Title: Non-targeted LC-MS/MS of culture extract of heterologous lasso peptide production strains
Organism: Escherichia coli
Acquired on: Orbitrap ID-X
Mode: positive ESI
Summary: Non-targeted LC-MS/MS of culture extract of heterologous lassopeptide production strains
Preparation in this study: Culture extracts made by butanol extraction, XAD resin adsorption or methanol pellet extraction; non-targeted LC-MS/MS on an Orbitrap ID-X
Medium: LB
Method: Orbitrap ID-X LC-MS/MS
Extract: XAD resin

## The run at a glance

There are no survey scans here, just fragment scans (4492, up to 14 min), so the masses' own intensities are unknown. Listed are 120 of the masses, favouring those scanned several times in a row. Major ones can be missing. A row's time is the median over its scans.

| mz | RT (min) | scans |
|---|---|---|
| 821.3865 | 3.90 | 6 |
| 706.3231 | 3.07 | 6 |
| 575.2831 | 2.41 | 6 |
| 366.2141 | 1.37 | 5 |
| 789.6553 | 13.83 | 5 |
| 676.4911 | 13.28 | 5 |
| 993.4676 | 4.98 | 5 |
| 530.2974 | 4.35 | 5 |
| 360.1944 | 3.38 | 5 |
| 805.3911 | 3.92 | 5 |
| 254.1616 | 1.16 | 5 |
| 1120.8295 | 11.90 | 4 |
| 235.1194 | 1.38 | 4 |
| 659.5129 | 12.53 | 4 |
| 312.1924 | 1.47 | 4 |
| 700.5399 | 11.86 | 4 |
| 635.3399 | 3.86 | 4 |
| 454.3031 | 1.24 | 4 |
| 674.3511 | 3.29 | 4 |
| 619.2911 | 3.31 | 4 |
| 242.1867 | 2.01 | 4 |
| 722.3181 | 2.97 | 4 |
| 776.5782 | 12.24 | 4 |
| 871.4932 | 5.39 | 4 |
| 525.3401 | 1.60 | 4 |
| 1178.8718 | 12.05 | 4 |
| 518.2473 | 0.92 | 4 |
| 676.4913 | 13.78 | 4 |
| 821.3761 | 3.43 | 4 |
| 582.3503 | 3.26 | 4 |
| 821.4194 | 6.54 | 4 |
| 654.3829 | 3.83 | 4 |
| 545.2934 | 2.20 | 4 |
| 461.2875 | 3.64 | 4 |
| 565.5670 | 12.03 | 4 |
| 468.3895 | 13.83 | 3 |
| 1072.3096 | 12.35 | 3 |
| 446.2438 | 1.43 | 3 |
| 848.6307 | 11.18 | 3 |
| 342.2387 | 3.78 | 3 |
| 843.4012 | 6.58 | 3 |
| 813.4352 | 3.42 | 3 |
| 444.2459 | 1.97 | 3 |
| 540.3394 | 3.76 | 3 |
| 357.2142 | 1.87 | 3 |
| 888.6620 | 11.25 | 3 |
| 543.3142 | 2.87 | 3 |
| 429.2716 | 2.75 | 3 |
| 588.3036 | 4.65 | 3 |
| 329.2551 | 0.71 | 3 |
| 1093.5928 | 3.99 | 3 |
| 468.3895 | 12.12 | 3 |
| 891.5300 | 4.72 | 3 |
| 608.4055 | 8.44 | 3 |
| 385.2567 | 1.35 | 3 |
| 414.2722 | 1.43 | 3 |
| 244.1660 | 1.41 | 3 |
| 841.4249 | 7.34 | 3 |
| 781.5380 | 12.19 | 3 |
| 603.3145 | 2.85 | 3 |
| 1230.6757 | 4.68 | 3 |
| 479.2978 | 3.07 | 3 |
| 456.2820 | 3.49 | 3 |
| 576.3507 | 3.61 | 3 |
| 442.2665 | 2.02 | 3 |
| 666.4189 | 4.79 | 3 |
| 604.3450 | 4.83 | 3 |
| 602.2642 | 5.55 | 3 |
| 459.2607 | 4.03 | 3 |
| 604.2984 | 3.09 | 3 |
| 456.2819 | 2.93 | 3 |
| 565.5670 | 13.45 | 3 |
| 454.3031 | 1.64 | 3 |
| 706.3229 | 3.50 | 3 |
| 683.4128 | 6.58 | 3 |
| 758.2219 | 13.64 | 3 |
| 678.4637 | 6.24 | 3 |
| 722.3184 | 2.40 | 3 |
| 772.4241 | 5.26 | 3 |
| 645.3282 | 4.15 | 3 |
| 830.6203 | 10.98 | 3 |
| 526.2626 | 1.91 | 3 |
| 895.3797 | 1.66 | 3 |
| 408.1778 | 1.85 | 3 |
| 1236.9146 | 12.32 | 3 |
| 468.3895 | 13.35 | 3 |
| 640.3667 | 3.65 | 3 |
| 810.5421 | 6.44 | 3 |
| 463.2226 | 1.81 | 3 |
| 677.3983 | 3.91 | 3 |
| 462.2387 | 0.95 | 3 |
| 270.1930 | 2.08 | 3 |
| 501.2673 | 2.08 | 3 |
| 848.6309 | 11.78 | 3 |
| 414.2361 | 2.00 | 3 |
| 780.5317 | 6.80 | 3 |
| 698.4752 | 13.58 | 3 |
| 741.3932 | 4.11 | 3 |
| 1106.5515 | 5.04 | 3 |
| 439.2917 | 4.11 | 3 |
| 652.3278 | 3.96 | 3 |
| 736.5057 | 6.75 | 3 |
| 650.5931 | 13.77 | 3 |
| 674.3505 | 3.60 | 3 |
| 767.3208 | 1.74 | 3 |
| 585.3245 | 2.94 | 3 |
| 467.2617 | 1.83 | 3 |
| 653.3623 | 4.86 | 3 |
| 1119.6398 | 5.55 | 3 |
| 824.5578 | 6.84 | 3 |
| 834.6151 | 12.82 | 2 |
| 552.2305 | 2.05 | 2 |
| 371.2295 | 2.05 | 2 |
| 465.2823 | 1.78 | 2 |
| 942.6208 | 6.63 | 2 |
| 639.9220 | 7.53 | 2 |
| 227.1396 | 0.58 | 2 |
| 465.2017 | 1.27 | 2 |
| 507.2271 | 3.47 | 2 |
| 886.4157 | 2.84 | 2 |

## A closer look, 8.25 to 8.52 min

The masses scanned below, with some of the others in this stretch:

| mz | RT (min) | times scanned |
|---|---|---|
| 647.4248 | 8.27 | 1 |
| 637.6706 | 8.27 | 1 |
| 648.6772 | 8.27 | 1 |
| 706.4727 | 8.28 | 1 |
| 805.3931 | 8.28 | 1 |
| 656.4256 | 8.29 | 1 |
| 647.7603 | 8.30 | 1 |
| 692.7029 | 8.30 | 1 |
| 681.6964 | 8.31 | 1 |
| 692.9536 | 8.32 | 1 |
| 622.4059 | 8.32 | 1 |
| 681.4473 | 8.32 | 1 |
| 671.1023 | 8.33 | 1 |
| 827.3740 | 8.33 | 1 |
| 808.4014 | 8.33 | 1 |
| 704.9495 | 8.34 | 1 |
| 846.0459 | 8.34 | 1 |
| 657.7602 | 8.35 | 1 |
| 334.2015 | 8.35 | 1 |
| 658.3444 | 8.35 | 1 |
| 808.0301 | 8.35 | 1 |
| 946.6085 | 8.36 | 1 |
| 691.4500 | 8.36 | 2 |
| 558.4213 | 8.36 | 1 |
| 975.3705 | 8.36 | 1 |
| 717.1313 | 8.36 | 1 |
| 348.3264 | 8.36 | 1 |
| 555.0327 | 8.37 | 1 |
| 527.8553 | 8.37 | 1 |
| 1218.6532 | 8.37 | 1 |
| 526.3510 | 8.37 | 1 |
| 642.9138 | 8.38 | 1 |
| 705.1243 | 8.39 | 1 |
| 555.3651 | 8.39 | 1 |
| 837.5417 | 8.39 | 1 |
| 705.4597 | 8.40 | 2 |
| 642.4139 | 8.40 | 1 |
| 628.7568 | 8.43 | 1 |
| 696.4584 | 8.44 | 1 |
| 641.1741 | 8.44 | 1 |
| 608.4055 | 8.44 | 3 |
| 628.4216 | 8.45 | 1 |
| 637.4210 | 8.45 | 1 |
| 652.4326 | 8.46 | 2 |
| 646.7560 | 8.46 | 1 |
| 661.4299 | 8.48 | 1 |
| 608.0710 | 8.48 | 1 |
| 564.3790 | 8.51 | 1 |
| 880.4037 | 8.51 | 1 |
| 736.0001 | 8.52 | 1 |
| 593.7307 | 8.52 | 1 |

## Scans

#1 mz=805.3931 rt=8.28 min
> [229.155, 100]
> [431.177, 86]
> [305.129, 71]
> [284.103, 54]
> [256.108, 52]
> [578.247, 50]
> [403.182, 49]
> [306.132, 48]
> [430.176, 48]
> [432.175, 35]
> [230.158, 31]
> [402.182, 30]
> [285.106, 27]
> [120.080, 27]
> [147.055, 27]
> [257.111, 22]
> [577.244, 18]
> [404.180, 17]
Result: C45H53N6O8+; most likely C45H52N6O8 as [M+H]+. No structure assigned. (p = 0.89).
Annotated peaks:
- 120.080 C8H10N+
- 147.055 C8H7N2O+
- 229.155 C11H21N2O3+
- 256.108 C14H14N3O2+
- 284.103 C15H14N3O3+
- 285.106 C10H15N5O5+•
- 305.129 C19H17N2O2+
- 402.182 C24H24N3O3+
- 403.182 C16H27N4O8+
- 430.176 C25H24N3O4+
- 431.177 C29H23N2O2+
- 577.244 C34H33N4O5+

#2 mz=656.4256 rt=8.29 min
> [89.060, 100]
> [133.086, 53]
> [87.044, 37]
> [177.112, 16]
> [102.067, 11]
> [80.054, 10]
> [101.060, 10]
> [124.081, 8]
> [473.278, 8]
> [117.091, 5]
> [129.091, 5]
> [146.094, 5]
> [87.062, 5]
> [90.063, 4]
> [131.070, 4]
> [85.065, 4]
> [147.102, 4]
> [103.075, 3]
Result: Fragments with one fitting formula: 133.086 C6H13O3+, 101.060 C5H9O2+, 89.060 C4H9O2+, 87.044 C4H7O2+. Commonly read as 133.086 (polyethylene glycol unit), 89.060 (polyethylene glycol unit), though other structures fit.

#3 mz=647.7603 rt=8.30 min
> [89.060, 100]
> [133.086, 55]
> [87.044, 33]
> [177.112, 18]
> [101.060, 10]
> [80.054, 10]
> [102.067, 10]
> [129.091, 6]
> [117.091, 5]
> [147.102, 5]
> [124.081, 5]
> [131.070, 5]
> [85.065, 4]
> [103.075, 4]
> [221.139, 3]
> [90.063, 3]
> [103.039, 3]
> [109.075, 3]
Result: Fragments with one fitting formula: 133.086 C6H13O3+, 129.091 C7H13O2+, 117.091 C6H13O2+, 101.060 C5H9O2+, 89.060 C4H9O2+, 87.044 C4H7O2+. Commonly read as 133.086 (polyethylene glycol unit), 89.060 (polyethylene glycol unit), though other structures fit.

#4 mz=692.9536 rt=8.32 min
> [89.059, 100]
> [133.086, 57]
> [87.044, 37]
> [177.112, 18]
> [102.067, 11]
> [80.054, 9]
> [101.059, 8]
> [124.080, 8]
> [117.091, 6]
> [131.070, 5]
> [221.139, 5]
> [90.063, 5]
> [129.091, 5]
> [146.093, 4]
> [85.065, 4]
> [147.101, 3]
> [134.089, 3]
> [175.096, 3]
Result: Fragments with one fitting formula: 133.086 C6H13O3+, 117.091 C6H13O2+, 101.059 C5H9O2+, 89.059 C4H9O2+, 87.044 C4H7O2+. Commonly read as 133.086 (polyethylene glycol unit), 89.059 (polyethylene glycol unit), though other structures fit.

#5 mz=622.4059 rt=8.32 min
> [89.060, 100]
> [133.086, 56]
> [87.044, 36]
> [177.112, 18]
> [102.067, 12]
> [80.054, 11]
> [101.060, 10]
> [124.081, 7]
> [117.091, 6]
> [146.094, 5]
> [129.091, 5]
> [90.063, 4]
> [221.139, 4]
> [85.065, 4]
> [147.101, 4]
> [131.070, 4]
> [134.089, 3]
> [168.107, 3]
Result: Fragments with one fitting formula: 133.086 C6H13O3+, 129.091 C7H13O2+, 117.091 C6H13O2+, 101.060 C5H9O2+, 89.060 C4H9O2+, 87.044 C4H7O2+. Commonly read as 133.086 (polyethylene glycol unit), 89.060 (polyethylene glycol unit), though other structures fit.

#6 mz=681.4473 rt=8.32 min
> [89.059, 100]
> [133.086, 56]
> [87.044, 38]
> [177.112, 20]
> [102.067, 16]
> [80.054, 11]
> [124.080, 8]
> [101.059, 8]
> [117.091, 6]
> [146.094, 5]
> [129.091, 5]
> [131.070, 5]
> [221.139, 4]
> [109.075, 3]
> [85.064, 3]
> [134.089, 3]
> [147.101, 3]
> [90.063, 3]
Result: The ion is C36H67NaO8P+. Another ion of the same compound would help confirm this. (p = 0.93).
Annotated peaks:
- 87.044 C4H7O2+
- 101.059 C5H9O2+
- 117.091 C6H13O2+
- 129.091 C7H13O2+
- 131.070 C6H11O3+

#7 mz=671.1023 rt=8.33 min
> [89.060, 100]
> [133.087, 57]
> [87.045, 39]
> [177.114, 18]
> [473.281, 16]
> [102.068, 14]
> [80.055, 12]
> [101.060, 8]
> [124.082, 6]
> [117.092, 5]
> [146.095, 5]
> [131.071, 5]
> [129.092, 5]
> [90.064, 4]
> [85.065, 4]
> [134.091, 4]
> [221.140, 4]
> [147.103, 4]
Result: Fragments with one fitting formula: 101.060 C5H9O2+, 89.060 C4H9O2+, 87.045 C4H7O2+. Commonly read as 89.060 (polyethylene glycol unit), though other structures fit.

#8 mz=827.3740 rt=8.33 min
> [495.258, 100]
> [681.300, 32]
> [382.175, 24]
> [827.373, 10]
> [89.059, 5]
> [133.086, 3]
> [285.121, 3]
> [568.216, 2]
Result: Comes out with scan 1, and the two masses fit one molecule, C45H52N6O8, as [M+H]+ there and [M+Na]+ here. The ion is then C45H52N6NaO8+.
Annotated peaks:
- 681.300 C35H42N6NaO7+
- 827.373 C45H52N6NaO8+ precursor

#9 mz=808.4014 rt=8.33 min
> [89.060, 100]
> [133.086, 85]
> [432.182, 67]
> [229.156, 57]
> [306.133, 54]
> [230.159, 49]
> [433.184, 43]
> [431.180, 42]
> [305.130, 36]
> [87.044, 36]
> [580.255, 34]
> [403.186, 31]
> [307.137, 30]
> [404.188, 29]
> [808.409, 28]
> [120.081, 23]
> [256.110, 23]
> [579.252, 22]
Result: Fragments with one fitting formula: 133.086 C6H13O3+, 120.081 C8H10N+, 89.060 C4H9O2+, 87.044 C4H7O2+. Commonly read as 133.086 (polyethylene glycol unit), 120.081 (phenylalanine immonium), 89.060 (polyethylene glycol unit), though other structures fit.

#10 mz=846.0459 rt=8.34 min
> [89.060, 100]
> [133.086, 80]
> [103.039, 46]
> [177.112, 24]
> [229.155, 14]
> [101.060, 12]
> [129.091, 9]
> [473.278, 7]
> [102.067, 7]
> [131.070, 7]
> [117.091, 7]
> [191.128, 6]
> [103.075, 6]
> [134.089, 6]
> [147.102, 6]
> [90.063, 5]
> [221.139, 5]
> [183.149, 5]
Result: Fragments with one fitting formula: 147.102 C7H15O3+, 133.086 C6H13O3+, 131.070 C6H11O3+, 129.091 C7H13O2+, 117.091 C6H13O2+, 103.075 C5H11O2+, 103.039 C4H7O3+, 101.060 C5H9O2+, 89.060 C4H9O2+. Commonly read as 133.086 (polyethylene glycol unit), 89.060 (polyethylene glycol unit), though other structures fit.

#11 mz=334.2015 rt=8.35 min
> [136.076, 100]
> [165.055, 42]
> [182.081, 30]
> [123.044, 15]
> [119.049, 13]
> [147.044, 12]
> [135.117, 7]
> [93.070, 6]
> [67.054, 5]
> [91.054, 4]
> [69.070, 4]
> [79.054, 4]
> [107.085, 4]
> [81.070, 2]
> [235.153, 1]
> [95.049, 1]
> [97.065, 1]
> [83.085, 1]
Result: C19H28NO4+; most likely C19H27NO4 as [M+H]+. No structure assigned. (p = 0.98).
Annotated peaks:
- 67.054 C5H7+
- 69.070 C5H9+
- 91.054 C7H7+
- 93.070 C7H9+
- 119.049 C8H7O+
- 123.044 C7H7O2+
- 135.117 C10H15+
- 136.076 C8H10NO+
- 147.044 C9H7O2+
- 165.055 C9H9O3+
- 182.081 C9H12NO3+

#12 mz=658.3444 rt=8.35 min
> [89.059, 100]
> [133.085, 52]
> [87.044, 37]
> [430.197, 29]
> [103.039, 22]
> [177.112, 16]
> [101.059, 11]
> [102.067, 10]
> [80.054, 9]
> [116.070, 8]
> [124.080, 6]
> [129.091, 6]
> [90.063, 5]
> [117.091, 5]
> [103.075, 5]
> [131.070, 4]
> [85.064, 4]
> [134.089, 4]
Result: Tentative composition C32H52NO13+. (p = 0.64).
Annotated peaks:
- 85.064 C5H9O+
- 87.044 C4H7O2+
- 89.059 C4H9O2+
- 101.059 C5H9O2+
- 103.039 C4H7O3+
- 103.075 C5H11O2+
- 116.070 C5H10NO2+
- 117.091 C6H13O2+
- 129.091 C7H13O2+
- 131.070 C6H11O3+
- 133.085 C6H13O3+
- 177.112 C8H17O4+

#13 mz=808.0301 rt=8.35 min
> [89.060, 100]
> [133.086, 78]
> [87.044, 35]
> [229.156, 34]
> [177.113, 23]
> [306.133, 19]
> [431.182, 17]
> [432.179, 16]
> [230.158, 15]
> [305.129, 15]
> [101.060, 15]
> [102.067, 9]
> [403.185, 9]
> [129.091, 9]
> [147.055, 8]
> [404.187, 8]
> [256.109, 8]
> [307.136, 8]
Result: Fragments with one fitting formula: 133.086 C6H13O3+, 129.091 C7H13O2+, 101.060 C5H9O2+, 89.060 C4H9O2+, 87.044 C4H7O2+. Commonly read as 133.086 (polyethylene glycol unit), 89.060 (polyethylene glycol unit), though other structures fit.

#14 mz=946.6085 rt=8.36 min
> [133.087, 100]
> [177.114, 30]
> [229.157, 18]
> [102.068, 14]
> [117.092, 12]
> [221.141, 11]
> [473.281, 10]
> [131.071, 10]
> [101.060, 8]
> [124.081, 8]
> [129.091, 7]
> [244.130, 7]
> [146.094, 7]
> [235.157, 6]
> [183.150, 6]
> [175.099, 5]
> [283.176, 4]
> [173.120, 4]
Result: Fragments with one fitting formula: 129.091 C7H13O2+, 101.060 C5H9O2+.

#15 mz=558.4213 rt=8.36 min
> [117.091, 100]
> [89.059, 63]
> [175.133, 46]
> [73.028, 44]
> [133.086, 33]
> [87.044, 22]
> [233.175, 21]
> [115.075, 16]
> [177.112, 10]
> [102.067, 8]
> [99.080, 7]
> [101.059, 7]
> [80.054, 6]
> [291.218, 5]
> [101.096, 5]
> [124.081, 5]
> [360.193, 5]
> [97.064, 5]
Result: C27H60NO10+; most likely C27H56O10 as [M+NH4]+. No structure assigned. (p = 0.96).
Annotated peaks:
- 73.028 C3H5O2+
- 87.044 C4H7O2+
- 89.059 C4H9O2+
- 97.064 C6H9O+
- 99.080 C6H11O+
- 101.059 C5H9O2+
- 101.096 C6H13O+
- 115.075 C6H11O2+
- 117.091 C6H13O2+
- 133.086 C6H13O3+
- 175.133 C9H19O3+
- 177.112 C8H17O4+
- 233.175 C12H25O4+
- 291.218 C15H31O5+

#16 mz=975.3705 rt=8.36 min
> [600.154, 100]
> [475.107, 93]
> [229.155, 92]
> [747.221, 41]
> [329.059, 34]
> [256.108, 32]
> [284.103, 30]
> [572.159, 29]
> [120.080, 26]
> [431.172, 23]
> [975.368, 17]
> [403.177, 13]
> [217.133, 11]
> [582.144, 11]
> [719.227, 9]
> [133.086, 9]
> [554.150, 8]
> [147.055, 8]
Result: Fragments with one fitting formula: 133.086 C6H13O3+, 120.080 C8H10N+. Commonly read as 120.080 (phenylalanine immonium), though other structures fit.

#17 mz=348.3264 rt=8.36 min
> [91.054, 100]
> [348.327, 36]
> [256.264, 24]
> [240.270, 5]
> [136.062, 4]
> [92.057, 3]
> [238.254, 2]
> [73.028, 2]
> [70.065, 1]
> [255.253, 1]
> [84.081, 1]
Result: The ion is C23H42NO+. (p = 1.00).
Annotated peaks:
- 91.054 C7H7+
- 256.264 C16H34NO+
- 348.327 C23H42NO+ precursor

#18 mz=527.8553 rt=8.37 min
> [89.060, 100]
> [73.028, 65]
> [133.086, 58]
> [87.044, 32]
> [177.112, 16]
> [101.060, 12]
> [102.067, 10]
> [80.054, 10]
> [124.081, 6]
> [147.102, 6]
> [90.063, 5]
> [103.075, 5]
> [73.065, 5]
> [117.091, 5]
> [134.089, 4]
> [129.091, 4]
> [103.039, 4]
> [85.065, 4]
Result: Fragments with one fitting formula: 147.102 C7H15O3+, 133.086 C6H13O3+, 103.075 C5H11O2+, 101.060 C5H9O2+, 89.060 C4H9O2+, 87.044 C4H7O2+, 73.028 C3H5O2+. Commonly read as 133.086 (polyethylene glycol unit), 89.060 (polyethylene glycol unit), though other structures fit.

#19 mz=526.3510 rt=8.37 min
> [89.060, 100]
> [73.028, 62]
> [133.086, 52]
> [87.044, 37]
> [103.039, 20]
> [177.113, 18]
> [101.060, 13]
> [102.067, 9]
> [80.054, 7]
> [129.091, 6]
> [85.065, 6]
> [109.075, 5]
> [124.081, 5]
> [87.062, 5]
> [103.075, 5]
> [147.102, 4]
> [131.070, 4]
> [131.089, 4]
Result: Tentative formulas, best first: C25H53NO8P+ 0.57. If right, neutral C25H52NO8P, [M+H]+. If C25H53NO8P+: fragments: 177.113 C8H17O4+, 147.102 C7H15O3+, 133.086 C6H13O3+, 131.070 C6H11O3+, 129.091 C7H13O2+, 103.075 C5H11O2+, 103.039 C4H7O3+, 101.060 C5H9O2+, 89.060 C4H9O2+, 87.044 C4H7O2+, 85.065 C5H9O+, 73.028 C3H5O2+.

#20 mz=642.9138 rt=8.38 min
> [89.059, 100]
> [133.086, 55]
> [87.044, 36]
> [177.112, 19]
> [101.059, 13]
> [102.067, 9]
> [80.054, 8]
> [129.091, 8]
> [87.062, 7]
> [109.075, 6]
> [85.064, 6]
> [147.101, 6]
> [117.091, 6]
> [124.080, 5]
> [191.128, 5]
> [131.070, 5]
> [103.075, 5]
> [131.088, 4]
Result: Fragments with one fitting formula: 147.101 C7H15O3+, 133.086 C6H13O3+, 129.091 C7H13O2+, 117.091 C6H13O2+, 101.059 C5H9O2+, 89.059 C4H9O2+, 87.044 C4H7O2+. Commonly read as 133.086 (polyethylene glycol unit), 89.059 (polyethylene glycol unit), though other structures fit.

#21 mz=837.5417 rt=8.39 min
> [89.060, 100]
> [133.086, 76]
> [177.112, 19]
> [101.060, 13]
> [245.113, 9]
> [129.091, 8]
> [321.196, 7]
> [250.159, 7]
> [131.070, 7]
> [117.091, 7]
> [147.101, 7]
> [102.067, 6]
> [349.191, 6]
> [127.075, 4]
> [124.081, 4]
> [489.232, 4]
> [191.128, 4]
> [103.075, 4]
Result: Fragments with one fitting formula: 147.101 C7H15O3+, 133.086 C6H13O3+, 131.070 C6H11O3+, 129.091 C7H13O2+, 117.091 C6H13O2+, 101.060 C5H9O2+, 89.060 C4H9O2+. Commonly read as 133.086 (polyethylene glycol unit), 89.060 (polyethylene glycol unit), though other structures fit.

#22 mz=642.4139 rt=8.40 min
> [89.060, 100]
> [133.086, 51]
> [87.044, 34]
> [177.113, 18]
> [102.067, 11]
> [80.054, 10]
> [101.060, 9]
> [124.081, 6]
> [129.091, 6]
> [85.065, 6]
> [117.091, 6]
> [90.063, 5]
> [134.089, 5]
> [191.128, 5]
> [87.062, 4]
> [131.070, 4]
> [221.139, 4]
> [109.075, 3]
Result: Fragments with one fitting formula: 133.086 C6H13O3+, 129.091 C7H13O2+, 117.091 C6H13O2+, 101.060 C5H9O2+, 89.060 C4H9O2+, 87.044 C4H7O2+, 85.065 C5H9O+. Commonly read as 133.086 (polyethylene glycol unit), 89.060 (polyethylene glycol unit), though other structures fit.

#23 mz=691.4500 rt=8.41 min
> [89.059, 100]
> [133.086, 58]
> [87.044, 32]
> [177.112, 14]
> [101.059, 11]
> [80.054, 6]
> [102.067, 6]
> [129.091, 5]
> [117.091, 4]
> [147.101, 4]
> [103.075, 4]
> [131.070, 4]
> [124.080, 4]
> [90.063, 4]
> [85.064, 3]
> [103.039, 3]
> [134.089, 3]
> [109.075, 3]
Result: Tentative composition C32H67O15+. (p = 0.72).
Annotated peaks:
- 87.044 C4H7O2+
- 89.059 C4H9O2+
- 101.059 C5H9O2+
- 103.075 C5H11O2+
- 117.091 C6H13O2+
- 129.091 C7H13O2+
- 131.070 C6H11O3+
- 133.086 C6H13O3+
- 147.101 C7H15O3+
- 177.112 C8H17O4+

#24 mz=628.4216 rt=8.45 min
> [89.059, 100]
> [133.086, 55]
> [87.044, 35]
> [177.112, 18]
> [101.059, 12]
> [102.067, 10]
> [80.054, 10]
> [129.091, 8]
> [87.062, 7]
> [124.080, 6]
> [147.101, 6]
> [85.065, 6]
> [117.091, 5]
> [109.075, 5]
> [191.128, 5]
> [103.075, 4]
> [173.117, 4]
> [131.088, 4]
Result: Fragments with one fitting formula: 147.101 C7H15O3+, 133.086 C6H13O3+, 129.091 C7H13O2+, 117.091 C6H13O2+, 101.059 C5H9O2+, 89.059 C4H9O2+, 87.044 C4H7O2+, 85.065 C5H9O+. Commonly read as 133.086 (polyethylene glycol unit), 89.059 (polyethylene glycol unit), though other structures fit.

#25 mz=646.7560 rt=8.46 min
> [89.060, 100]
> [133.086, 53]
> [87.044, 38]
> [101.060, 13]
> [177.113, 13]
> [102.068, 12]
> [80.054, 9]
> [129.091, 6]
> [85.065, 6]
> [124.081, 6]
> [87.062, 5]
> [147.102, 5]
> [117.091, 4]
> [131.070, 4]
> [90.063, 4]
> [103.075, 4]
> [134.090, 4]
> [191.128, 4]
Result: Fragments with one fitting formula: 133.086 C6H13O3+, 129.091 C7H13O2+, 101.060 C5H9O2+, 89.060 C4H9O2+, 87.044 C4H7O2+, 85.065 C5H9O+. Commonly read as 133.086 (polyethylene glycol unit), 89.060 (polyethylene glycol unit), though other structures fit.

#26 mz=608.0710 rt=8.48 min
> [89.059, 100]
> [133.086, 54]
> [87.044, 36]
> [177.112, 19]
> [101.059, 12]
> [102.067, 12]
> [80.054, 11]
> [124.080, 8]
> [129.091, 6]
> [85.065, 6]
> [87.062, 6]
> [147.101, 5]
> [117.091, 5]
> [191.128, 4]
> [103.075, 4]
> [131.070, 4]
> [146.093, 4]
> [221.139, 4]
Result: Fragments with one fitting formula: 133.086 C6H13O3+, 129.091 C7H13O2+, 101.059 C5H9O2+, 89.059 C4H9O2+, 87.044 C4H7O2+, 85.065 C5H9O+. Commonly read as 133.086 (polyethylene glycol unit), 89.059 (polyethylene glycol unit), though other structures fit. Tentative formulas, best first: C19H23NNaO20+ 0.10.

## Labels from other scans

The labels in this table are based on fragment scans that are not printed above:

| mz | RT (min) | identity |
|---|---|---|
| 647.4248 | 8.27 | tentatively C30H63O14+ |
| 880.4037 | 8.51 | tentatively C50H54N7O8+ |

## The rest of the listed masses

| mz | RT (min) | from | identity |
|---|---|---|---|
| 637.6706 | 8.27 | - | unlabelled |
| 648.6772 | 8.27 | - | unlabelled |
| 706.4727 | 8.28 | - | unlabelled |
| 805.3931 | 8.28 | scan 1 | probably C45H52N6O8 [M+H]+ |
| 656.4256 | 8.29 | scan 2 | unlabelled |
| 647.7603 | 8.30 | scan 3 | unlabelled |
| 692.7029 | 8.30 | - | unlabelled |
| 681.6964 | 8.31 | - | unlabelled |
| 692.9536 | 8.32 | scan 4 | unlabelled |
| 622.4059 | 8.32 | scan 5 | unlabelled |
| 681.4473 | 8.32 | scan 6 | probably C36H67NaO8P+ |
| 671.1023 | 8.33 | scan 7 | unlabelled |
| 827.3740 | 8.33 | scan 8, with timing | probably [M+Na]+ of the molecule that gives 805.3931 (C45H52N6O8) |
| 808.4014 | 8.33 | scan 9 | unlabelled |
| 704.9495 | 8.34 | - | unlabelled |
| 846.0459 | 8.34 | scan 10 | unlabelled |
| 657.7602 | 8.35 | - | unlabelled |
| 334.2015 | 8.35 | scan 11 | probably C19H27NO4 [M+H]+ |
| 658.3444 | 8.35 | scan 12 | tentatively C32H52NO13+ |
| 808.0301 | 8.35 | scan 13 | unlabelled |
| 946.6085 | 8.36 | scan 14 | unlabelled |
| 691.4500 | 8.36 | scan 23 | tentatively C32H67O15+ |
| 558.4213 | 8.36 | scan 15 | probably C27H56O10 [M+NH4]+ |
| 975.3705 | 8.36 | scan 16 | unlabelled |
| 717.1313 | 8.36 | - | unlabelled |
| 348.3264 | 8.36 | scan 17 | C23H42NO+ |
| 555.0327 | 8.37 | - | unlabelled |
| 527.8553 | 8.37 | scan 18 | unlabelled |
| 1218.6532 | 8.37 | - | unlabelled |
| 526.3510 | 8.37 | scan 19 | unlabelled |
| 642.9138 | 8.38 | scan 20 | unlabelled |
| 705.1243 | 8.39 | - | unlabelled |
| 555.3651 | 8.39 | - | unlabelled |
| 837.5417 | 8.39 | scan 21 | unlabelled |
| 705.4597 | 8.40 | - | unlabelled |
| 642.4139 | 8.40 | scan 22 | unlabelled |
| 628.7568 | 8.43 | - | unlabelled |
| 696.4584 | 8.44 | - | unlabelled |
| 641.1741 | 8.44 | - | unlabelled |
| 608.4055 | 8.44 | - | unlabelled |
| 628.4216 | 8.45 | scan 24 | unlabelled |
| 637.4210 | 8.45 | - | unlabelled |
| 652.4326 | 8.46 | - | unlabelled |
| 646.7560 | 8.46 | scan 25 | unlabelled |
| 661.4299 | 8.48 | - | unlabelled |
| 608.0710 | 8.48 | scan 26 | unlabelled |
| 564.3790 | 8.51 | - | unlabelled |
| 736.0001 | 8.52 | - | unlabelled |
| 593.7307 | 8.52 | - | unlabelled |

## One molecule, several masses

- At 8.28 min, 2 masses probably come from one molecule, C45H52N6O8: 805.3931 [M+H]+ and 827.3740 [M+Na]+.